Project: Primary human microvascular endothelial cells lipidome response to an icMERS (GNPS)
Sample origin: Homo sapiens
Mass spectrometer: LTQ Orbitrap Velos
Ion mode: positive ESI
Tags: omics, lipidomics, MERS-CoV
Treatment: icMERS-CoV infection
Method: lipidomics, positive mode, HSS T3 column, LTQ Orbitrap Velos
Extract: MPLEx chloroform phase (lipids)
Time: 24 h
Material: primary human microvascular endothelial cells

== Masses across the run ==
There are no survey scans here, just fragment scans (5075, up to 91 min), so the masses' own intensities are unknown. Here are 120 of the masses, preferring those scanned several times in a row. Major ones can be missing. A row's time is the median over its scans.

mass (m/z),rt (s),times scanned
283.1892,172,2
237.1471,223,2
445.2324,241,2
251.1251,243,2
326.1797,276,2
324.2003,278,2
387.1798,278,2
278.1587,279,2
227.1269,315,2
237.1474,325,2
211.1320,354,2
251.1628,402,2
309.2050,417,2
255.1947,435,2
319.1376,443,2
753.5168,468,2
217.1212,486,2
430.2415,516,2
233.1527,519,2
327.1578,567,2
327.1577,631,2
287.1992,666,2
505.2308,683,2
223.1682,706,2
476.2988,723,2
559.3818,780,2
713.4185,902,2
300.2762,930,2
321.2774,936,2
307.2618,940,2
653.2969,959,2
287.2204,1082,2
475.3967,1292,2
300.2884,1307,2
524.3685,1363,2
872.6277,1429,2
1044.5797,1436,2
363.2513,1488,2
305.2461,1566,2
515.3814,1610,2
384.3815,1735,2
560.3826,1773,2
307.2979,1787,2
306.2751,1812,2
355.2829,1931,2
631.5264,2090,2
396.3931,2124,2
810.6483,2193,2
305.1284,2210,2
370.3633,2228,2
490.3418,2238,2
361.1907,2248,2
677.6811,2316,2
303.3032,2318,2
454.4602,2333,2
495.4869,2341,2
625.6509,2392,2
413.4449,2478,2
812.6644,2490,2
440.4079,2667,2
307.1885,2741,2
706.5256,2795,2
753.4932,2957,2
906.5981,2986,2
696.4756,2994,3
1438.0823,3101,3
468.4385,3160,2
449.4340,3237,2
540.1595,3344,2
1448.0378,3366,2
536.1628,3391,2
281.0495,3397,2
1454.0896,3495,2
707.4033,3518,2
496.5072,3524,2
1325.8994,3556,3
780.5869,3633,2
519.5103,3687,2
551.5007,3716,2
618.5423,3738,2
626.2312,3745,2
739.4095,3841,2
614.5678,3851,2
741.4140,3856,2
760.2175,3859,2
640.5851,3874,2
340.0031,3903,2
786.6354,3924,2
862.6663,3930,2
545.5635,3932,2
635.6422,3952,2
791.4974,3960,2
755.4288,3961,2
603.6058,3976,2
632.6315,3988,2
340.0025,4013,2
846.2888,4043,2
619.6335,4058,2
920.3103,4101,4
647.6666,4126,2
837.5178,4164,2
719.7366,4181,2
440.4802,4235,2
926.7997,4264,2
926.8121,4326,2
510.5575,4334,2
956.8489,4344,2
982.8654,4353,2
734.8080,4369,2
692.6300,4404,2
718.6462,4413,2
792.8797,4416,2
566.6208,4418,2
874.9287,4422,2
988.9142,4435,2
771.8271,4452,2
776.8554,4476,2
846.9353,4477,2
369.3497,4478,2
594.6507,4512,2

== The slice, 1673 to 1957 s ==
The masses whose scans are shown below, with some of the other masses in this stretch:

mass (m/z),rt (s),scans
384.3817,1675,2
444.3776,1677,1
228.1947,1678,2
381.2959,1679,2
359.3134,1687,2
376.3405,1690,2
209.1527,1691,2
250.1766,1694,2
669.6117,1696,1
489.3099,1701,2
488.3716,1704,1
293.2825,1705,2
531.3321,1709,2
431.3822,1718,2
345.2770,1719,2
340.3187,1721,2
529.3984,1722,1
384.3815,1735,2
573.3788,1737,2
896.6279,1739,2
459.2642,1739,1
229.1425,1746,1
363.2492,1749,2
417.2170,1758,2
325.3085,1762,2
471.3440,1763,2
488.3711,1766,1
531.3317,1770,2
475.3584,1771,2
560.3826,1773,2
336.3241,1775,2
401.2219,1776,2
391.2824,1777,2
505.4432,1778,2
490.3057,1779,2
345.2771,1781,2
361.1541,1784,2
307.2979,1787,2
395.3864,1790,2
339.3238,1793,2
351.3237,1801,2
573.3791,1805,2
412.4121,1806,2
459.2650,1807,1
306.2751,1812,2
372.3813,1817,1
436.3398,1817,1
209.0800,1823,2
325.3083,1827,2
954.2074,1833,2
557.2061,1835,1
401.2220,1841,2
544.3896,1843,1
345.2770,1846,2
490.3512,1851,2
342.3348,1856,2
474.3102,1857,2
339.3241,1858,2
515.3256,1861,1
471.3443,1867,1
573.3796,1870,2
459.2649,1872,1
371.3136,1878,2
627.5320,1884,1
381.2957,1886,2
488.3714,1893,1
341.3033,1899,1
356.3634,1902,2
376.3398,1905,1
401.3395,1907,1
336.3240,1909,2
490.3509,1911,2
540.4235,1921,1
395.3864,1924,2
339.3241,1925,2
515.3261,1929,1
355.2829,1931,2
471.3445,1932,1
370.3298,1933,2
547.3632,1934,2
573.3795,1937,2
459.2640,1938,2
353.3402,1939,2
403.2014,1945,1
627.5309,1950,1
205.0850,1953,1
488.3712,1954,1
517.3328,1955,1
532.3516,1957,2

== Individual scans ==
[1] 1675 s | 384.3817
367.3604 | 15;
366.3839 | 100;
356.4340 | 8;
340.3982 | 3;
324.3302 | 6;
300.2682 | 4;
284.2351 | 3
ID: Ion formula probably C24H50NO2+. Much of the strong signal is not assigned to this ion.

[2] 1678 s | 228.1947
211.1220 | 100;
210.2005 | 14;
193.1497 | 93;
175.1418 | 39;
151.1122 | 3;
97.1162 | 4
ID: Ion formula C13H26NO2+; adduct and structure open. A better scan would help confirm this. Much of the strong signal is not assigned to this ion.

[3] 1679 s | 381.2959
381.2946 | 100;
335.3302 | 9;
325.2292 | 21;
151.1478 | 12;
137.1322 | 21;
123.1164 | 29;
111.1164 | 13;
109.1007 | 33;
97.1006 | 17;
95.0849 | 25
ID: Ion formula probably C21H42NaO4+.
Peak formulas, by exact mass:
- 381.2946 = C21H42NaO4+ precursor
- 151.1478 = C11H19+
- 137.1322 = C10H17+
- 123.1164 = C9H15+
- 111.1164 = C8H15+
- 109.1007 = C8H13+
- 97.1006 = C7H13+
- 95.0849 = C7H11+

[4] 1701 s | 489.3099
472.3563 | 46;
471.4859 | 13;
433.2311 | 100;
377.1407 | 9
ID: Ion formula C29H46O4P+; adduct and structure open. A better scan would help confirm this. Much of the strong signal is not assigned to this ion.

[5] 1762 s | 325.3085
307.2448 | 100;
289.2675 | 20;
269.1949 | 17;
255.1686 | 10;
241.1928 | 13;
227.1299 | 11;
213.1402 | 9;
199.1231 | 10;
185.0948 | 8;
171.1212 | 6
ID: Ion formula C21H41O2+; adduct and structure open. A better scan would help confirm this. Much of the strong signal is not assigned to this ion.

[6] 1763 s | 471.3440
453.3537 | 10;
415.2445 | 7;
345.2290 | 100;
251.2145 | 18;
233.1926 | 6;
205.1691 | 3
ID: Ion formula C30H47O4+; adduct and structure open. A better scan would help confirm this. Much of the strong signal is not assigned to this ion.

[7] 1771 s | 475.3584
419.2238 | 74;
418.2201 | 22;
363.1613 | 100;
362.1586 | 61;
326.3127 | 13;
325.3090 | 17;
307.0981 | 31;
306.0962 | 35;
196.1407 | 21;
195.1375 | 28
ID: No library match. Formula: undetermined.

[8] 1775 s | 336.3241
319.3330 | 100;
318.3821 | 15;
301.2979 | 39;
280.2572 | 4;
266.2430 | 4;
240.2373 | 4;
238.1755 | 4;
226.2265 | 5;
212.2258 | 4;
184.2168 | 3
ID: Ion formula C22H42NO+; adduct and structure open. A better scan would help confirm this. Much of the strong signal is not assigned to this ion.

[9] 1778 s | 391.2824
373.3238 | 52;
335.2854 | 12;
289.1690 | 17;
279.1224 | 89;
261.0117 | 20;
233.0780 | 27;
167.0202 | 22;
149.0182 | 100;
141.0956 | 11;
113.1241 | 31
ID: Ion C24H39O4+, likely [M+H]+ of C24H38O4; structure open. Much of the strong signal is not assigned to this ion.

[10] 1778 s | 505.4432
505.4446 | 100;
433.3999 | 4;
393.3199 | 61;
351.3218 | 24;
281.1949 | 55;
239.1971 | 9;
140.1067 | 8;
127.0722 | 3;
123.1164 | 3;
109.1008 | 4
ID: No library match. Formula: undetermined. By mass alone: 140.1067 C8H14NO+, 109.1008 C8H13+.

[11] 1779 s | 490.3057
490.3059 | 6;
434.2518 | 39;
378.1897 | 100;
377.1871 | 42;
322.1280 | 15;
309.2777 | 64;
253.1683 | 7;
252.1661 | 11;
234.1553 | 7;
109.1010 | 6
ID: Ion formula probably C28H45NO4P+. This ion alone may not settle the call.

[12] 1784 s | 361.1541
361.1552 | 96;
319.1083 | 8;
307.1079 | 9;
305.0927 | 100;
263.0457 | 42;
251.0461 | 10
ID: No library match. Tentative formulas, best first: C20H26O4P+, score 0.66. Top candidate: [M+H]+ of C20H25O4P. If C20H26O4P+: fragments: 319.1083 C17H20O4P+, 307.1079 C16H20O4P+, 305.0927 C16H18O4P+, 263.0457 C13H12O4P+, 251.0461 C12H12O4P+. Losses from the precursor: C4H8 to 305.0927.

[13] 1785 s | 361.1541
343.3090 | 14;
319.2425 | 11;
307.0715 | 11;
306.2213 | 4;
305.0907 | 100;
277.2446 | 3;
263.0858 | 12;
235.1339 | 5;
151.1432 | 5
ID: Ion formula probably C19H22FN2O4+.

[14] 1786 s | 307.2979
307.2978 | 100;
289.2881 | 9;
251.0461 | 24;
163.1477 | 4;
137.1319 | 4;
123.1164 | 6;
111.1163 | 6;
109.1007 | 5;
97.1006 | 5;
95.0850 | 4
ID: Ion formula C21H39O+; adduct and structure open.
Peak formulas, by exact mass:
- 307.2978 = C21H39O+ precursor
- 289.2881 = C21H37+
- 163.1477 = C12H19+
- 137.1319 = C10H17+
- 123.1164 = C9H15+
- 111.1163 = C8H15+
- 109.1007 = C8H13+
- 97.1006 = C7H13+
- 95.0850 = C7H11+

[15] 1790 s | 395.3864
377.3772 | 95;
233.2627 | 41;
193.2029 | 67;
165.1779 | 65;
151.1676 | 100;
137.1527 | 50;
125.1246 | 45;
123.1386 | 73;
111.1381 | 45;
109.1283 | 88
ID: Ion formula C26H51O2+; adduct and structure open. A better scan would help confirm this. Much of the strong signal is not assigned to this ion.

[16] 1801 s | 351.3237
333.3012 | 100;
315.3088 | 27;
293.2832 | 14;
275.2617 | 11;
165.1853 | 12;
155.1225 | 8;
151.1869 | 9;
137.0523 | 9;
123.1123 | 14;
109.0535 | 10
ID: Ion formula C23H43O2+; adduct and structure open. A better scan would help confirm this. Much of the strong signal is not assigned to this ion.

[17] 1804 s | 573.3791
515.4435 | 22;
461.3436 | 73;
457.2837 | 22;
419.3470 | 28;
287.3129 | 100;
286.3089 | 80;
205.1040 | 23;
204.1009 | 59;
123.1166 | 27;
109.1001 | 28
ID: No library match. Formula: undetermined. By mass alone: 123.1166 C9H15+.

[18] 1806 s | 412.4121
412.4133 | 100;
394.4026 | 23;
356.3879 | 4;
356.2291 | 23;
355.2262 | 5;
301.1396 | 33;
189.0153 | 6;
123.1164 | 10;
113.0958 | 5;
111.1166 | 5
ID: Ion formula C26H54NO2+; adduct and structure open. A better scan would help confirm this.

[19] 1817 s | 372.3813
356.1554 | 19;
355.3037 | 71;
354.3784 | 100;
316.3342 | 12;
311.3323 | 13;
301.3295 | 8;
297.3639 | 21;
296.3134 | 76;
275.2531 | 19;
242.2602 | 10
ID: Ion formula C23H50NO2+; adduct and structure open. A better scan would help confirm this.

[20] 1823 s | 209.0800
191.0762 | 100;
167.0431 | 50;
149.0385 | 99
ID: Ion formula probably C11H13O4+. A better scan would help confirm this. Much of the strong signal is not assigned to this ion.

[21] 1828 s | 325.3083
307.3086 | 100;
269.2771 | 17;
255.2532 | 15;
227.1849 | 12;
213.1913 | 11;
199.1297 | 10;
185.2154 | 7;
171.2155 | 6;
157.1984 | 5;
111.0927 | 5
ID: Ion formula C21H41O2+; adduct and structure open. A better scan would help confirm this. Much of the strong signal is not assigned to this ion.

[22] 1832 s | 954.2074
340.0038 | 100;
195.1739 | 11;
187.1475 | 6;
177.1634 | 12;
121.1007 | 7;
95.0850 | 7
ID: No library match. Formula: undetermined. By mass alone: 121.1007 C9H13+, 95.0850 C7H11+.

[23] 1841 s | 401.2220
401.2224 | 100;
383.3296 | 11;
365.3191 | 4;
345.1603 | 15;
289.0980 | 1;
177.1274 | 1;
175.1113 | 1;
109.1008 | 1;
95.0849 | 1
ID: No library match. Formula: undetermined. Losses from the precursor: C4H8 to 345.1603. By mass alone: 95.0849 C7H11+.

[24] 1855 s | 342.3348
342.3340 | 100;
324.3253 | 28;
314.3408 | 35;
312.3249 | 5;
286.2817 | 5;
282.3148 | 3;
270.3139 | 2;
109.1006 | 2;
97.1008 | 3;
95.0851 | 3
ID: Ion formula probably C21H44NO2+.
Peak formulas, by exact mass:
- 342.3340 = C21H44NO2+ precursor
- 324.3253 = C21H42NO+
- 314.3408 = C20H44NO+
- 312.3249 = C20H42NO+
- 282.3148 = C19H40N+
- 270.3139 = C18H40N+
- 109.1006 = C8H13+
- 97.1008 = C7H13+
- 95.0851 = C7H11+

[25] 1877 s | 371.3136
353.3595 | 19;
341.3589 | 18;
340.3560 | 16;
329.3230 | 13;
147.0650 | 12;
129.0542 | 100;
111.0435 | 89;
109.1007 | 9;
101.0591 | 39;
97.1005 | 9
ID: Ion C22H43O4+, likely [M+H]+ of C22H42O4; structure open. Class: Fatty Acyls.
Peak formulas, by exact mass:
- 147.0650 = C6H11O4+
- 129.0542 = C6H9O3+
- 111.0435 = C6H7O2+
- 109.1007 = C8H13+
- 101.0591 = C5H9O2+
- 97.1005 = C7H13+

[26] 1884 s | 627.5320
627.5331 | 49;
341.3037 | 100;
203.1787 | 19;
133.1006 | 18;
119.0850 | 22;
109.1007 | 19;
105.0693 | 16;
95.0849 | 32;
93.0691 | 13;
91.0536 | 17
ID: Ion C41H71O4+, likely [M+H-H2O]+ of C41H72O5; structure open. Class: Glycerolipids.
Peak formulas, by exact mass:
- 627.5331 = C41H71O4+ precursor
- 341.3037 = C21H41O3+
- 203.1787 = C15H23+
- 133.1006 = C10H13+
- 119.0850 = C9H11+
- 109.1007 = C8H13+
- 105.0693 = C8H9+
- 95.0849 = C7H11+
- 93.0691 = C7H9+
- 91.0536 = C7H7+

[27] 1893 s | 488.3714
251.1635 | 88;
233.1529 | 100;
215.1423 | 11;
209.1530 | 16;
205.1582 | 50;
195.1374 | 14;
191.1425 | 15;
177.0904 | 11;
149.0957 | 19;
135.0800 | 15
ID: Ion formula C30H50NO4+; adduct and structure open.
Peak formulas, by exact mass:
- 251.1635 = C15H23O3+
- 233.1529 = C15H21O2+
- 215.1423 = C15H19O+
- 209.1530 = C13H21O2+
- 205.1582 = C14H21O+
- 195.1374 = C12H19O2+
- 191.1425 = C13H19O+
- 177.0904 = C11H13O2+
- 149.0957 = C10H13O+
- 135.0800 = C9H11O+

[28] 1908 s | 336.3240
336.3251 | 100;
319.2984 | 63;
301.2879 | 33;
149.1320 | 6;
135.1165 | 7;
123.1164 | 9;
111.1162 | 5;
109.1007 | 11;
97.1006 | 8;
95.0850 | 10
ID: Ion formula C22H42NO+; adduct and structure open.
Peak formulas, by exact mass:
- 336.3251 = C22H42NO+ precursor
- 319.2984 = C22H39O+
- 301.2879 = C22H37+
- 149.1320 = C11H17+
- 135.1165 = C10H15+
- 123.1164 = C9H15+
- 111.1162 = C8H15+
- 109.1007 = C8H13+
- 97.1006 = C7H13+
- 95.0850 = C7H11+

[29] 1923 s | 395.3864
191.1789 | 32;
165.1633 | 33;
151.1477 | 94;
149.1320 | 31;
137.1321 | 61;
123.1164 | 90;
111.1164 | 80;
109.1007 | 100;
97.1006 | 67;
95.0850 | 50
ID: Ion C26H51O2+, likely [M+H]+ of C26H50O2; structure open.
Peak formulas, by exact mass:
- 191.1789 = C14H23+
- 165.1633 = C12H21+
- 151.1477 = C11H19+
- 149.1320 = C11H17+
- 137.1321 = C10H17+
- 123.1164 = C9H15+
- 111.1164 = C8H15+
- 109.1007 = C8H13+
- 97.1006 = C7H13+
- 95.0850 = C7H11+

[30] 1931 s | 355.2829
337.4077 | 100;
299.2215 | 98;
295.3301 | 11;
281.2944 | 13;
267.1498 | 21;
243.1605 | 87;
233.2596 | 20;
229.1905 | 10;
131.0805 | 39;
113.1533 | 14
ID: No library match. Formula: undetermined. Losses from the precursor: C4H8 to 299.2215. By mass alone: 131.0805 C5H11N2O2+.

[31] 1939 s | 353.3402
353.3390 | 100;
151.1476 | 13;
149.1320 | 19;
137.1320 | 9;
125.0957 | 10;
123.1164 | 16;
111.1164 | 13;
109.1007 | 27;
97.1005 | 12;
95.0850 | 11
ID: Ion C23H45O2+, likely [M+H]+ of C23H44O2; structure open.
Peak formulas, by exact mass:
- 353.3390 = C23H45O2+ precursor
- 151.1476 = C11H19+
- 149.1320 = C11H17+
- 137.1320 = C10H17+
- 125.0957 = C8H13O+
- 123.1164 = C9H15+
- 111.1164 = C8H15+
- 109.1007 = C8H13+
- 97.1005 = C7H13+
- 95.0850 = C7H11+

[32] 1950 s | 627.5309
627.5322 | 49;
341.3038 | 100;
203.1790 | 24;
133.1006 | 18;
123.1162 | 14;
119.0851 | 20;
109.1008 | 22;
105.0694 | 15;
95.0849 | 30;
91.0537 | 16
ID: Ion C41H71O4+, likely [M+H-H2O]+ of C41H72O5; structure open. Class: Glycerolipids.
Peak formulas, by exact mass:
- 627.5322 = C41H71O4+ precursor
- 341.3038 = C21H41O3+
- 203.1790 = C15H23+
- 133.1006 = C10H13+
- 123.1162 = C9H15+
- 119.0851 = C9H11+
- 109.1008 = C8H13+
- 105.0694 = C8H9+
- 95.0849 = C7H11+
- 91.0537 = C7H7+

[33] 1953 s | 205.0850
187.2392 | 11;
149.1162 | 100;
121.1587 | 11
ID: Ion formula probably C12H13O3+. Much of the strong signal is not assigned to this ion.

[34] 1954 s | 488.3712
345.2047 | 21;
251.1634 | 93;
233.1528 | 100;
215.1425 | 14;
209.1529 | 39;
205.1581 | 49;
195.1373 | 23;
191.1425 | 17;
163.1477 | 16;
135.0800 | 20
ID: Ion formula C30H50NO4+; adduct and structure open.
Peak formulas, by exact mass:
- 345.2047 = C21H29O4+
- 251.1634 = C15H23O3+
- 233.1528 = C15H21O2+
- 215.1425 = C15H19O+
- 209.1529 = C13H21O2+
- 205.1581 = C14H21O+
- 195.1373 = C12H19O2+
- 191.1425 = C13H19O+
- 163.1477 = C12H19+
- 135.0800 = C9H11O+

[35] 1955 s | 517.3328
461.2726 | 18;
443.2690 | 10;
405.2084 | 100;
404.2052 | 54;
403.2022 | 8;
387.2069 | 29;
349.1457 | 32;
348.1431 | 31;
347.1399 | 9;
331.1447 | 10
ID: Ion formula probably C31H48O4P+. What was isolated is the M+2 isotope of that ion.

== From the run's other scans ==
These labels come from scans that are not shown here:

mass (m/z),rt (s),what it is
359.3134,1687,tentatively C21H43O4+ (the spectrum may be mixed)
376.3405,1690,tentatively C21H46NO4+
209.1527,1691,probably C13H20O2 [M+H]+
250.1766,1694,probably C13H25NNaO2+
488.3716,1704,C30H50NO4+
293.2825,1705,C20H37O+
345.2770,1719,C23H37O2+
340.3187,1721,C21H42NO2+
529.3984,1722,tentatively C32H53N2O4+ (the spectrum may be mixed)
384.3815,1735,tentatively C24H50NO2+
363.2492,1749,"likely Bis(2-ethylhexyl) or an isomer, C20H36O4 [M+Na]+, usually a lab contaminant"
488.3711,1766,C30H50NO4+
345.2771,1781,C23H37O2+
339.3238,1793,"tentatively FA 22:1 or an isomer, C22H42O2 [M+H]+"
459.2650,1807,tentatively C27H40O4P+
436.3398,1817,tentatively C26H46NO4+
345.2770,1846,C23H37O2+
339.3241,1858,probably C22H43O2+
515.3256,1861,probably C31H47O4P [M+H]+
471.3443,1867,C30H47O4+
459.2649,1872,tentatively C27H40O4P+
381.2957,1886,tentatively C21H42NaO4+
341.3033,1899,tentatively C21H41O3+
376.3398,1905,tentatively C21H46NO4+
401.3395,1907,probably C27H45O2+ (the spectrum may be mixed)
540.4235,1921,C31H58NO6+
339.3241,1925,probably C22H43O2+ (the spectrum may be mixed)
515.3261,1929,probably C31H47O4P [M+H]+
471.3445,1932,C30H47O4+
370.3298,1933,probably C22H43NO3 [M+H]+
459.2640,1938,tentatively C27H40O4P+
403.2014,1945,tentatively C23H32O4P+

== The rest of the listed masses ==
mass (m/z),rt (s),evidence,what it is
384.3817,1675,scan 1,tentatively C24H50NO2+ (the spectrum may be mixed)
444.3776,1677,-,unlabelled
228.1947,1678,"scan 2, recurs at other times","probably C13H26NO2+ (the spectrum may be mixed) (perhaps background, or a peak's tail)"
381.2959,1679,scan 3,tentatively C21H42NaO4+
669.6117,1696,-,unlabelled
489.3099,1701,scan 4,probably C29H46O4P+ (the spectrum may be mixed)
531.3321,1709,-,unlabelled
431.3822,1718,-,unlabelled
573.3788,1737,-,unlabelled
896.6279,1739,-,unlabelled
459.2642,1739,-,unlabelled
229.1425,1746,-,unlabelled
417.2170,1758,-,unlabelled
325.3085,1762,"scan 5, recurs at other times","probably C21H41O2+ (the spectrum may be mixed) (perhaps background, or a peak's tail)"
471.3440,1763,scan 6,probably C30H47O4+ (the spectrum may be mixed)
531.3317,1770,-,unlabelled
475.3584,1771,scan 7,unlabelled
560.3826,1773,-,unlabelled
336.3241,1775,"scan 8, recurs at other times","probably C22H42NO+ (the spectrum may be mixed) (perhaps background, or a peak's tail)"
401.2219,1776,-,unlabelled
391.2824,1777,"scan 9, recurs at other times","probably C24H38O4 [M+H]+ (the spectrum may be mixed) (perhaps background, or a peak's tail)"
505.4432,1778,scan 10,unlabelled
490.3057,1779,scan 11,tentatively C28H45NO4P+
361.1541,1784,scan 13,tentatively C19H22FN2O4+
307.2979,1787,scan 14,C21H39O+
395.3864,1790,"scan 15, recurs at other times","probably C26H51O2+ (the spectrum may be mixed) (perhaps background, or a peak's tail)"
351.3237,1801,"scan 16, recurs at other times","probably C23H43O2+ (the spectrum may be mixed) (perhaps background, or a peak's tail)"
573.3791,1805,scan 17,unlabelled
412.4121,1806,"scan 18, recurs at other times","probably C26H54NO2+ (perhaps background, or a peak's tail)"
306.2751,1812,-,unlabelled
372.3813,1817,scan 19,probably C23H50NO2+
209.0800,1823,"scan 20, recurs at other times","tentatively C11H13O4+ (the spectrum may be mixed) (perhaps background, or a peak's tail)"
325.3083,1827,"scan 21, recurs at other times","probably C21H41O2+ (the spectrum may be mixed) (perhaps background, or a peak's tail)"
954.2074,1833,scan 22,unlabelled
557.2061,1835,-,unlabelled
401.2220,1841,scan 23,unlabelled
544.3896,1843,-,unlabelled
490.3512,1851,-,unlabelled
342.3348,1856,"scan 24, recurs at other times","tentatively C21H44NO2+ (perhaps background, or a peak's tail)"
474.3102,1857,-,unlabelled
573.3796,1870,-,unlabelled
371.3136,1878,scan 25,probably C22H42O4 [M+H]+
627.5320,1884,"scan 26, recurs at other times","probably C41H72O5 [M+H-H2O]+ (perhaps background, or a peak's tail)"
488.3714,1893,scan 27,C30H50NO4+
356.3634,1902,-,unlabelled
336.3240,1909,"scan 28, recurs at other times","C22H42NO+ (perhaps background, or a peak's tail)"
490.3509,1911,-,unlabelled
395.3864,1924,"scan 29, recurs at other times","probably C26H50O2 [M+H]+ (perhaps background, or a peak's tail)"
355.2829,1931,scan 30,unlabelled
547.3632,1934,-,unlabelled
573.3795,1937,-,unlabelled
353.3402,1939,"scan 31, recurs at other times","probably C23H44O2 [M+H]+ (perhaps background, or a peak's tail)"
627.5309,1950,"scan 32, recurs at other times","probably C41H72O5 [M+H-H2O]+ (perhaps background, or a peak's tail)"
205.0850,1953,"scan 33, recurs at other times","tentatively C12H13O3+ (the spectrum may be mixed) (perhaps background, or a peak's tail)"
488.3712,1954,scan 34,C30H50NO4+
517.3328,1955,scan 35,perhaps an isotope peak of C31H48O4P+
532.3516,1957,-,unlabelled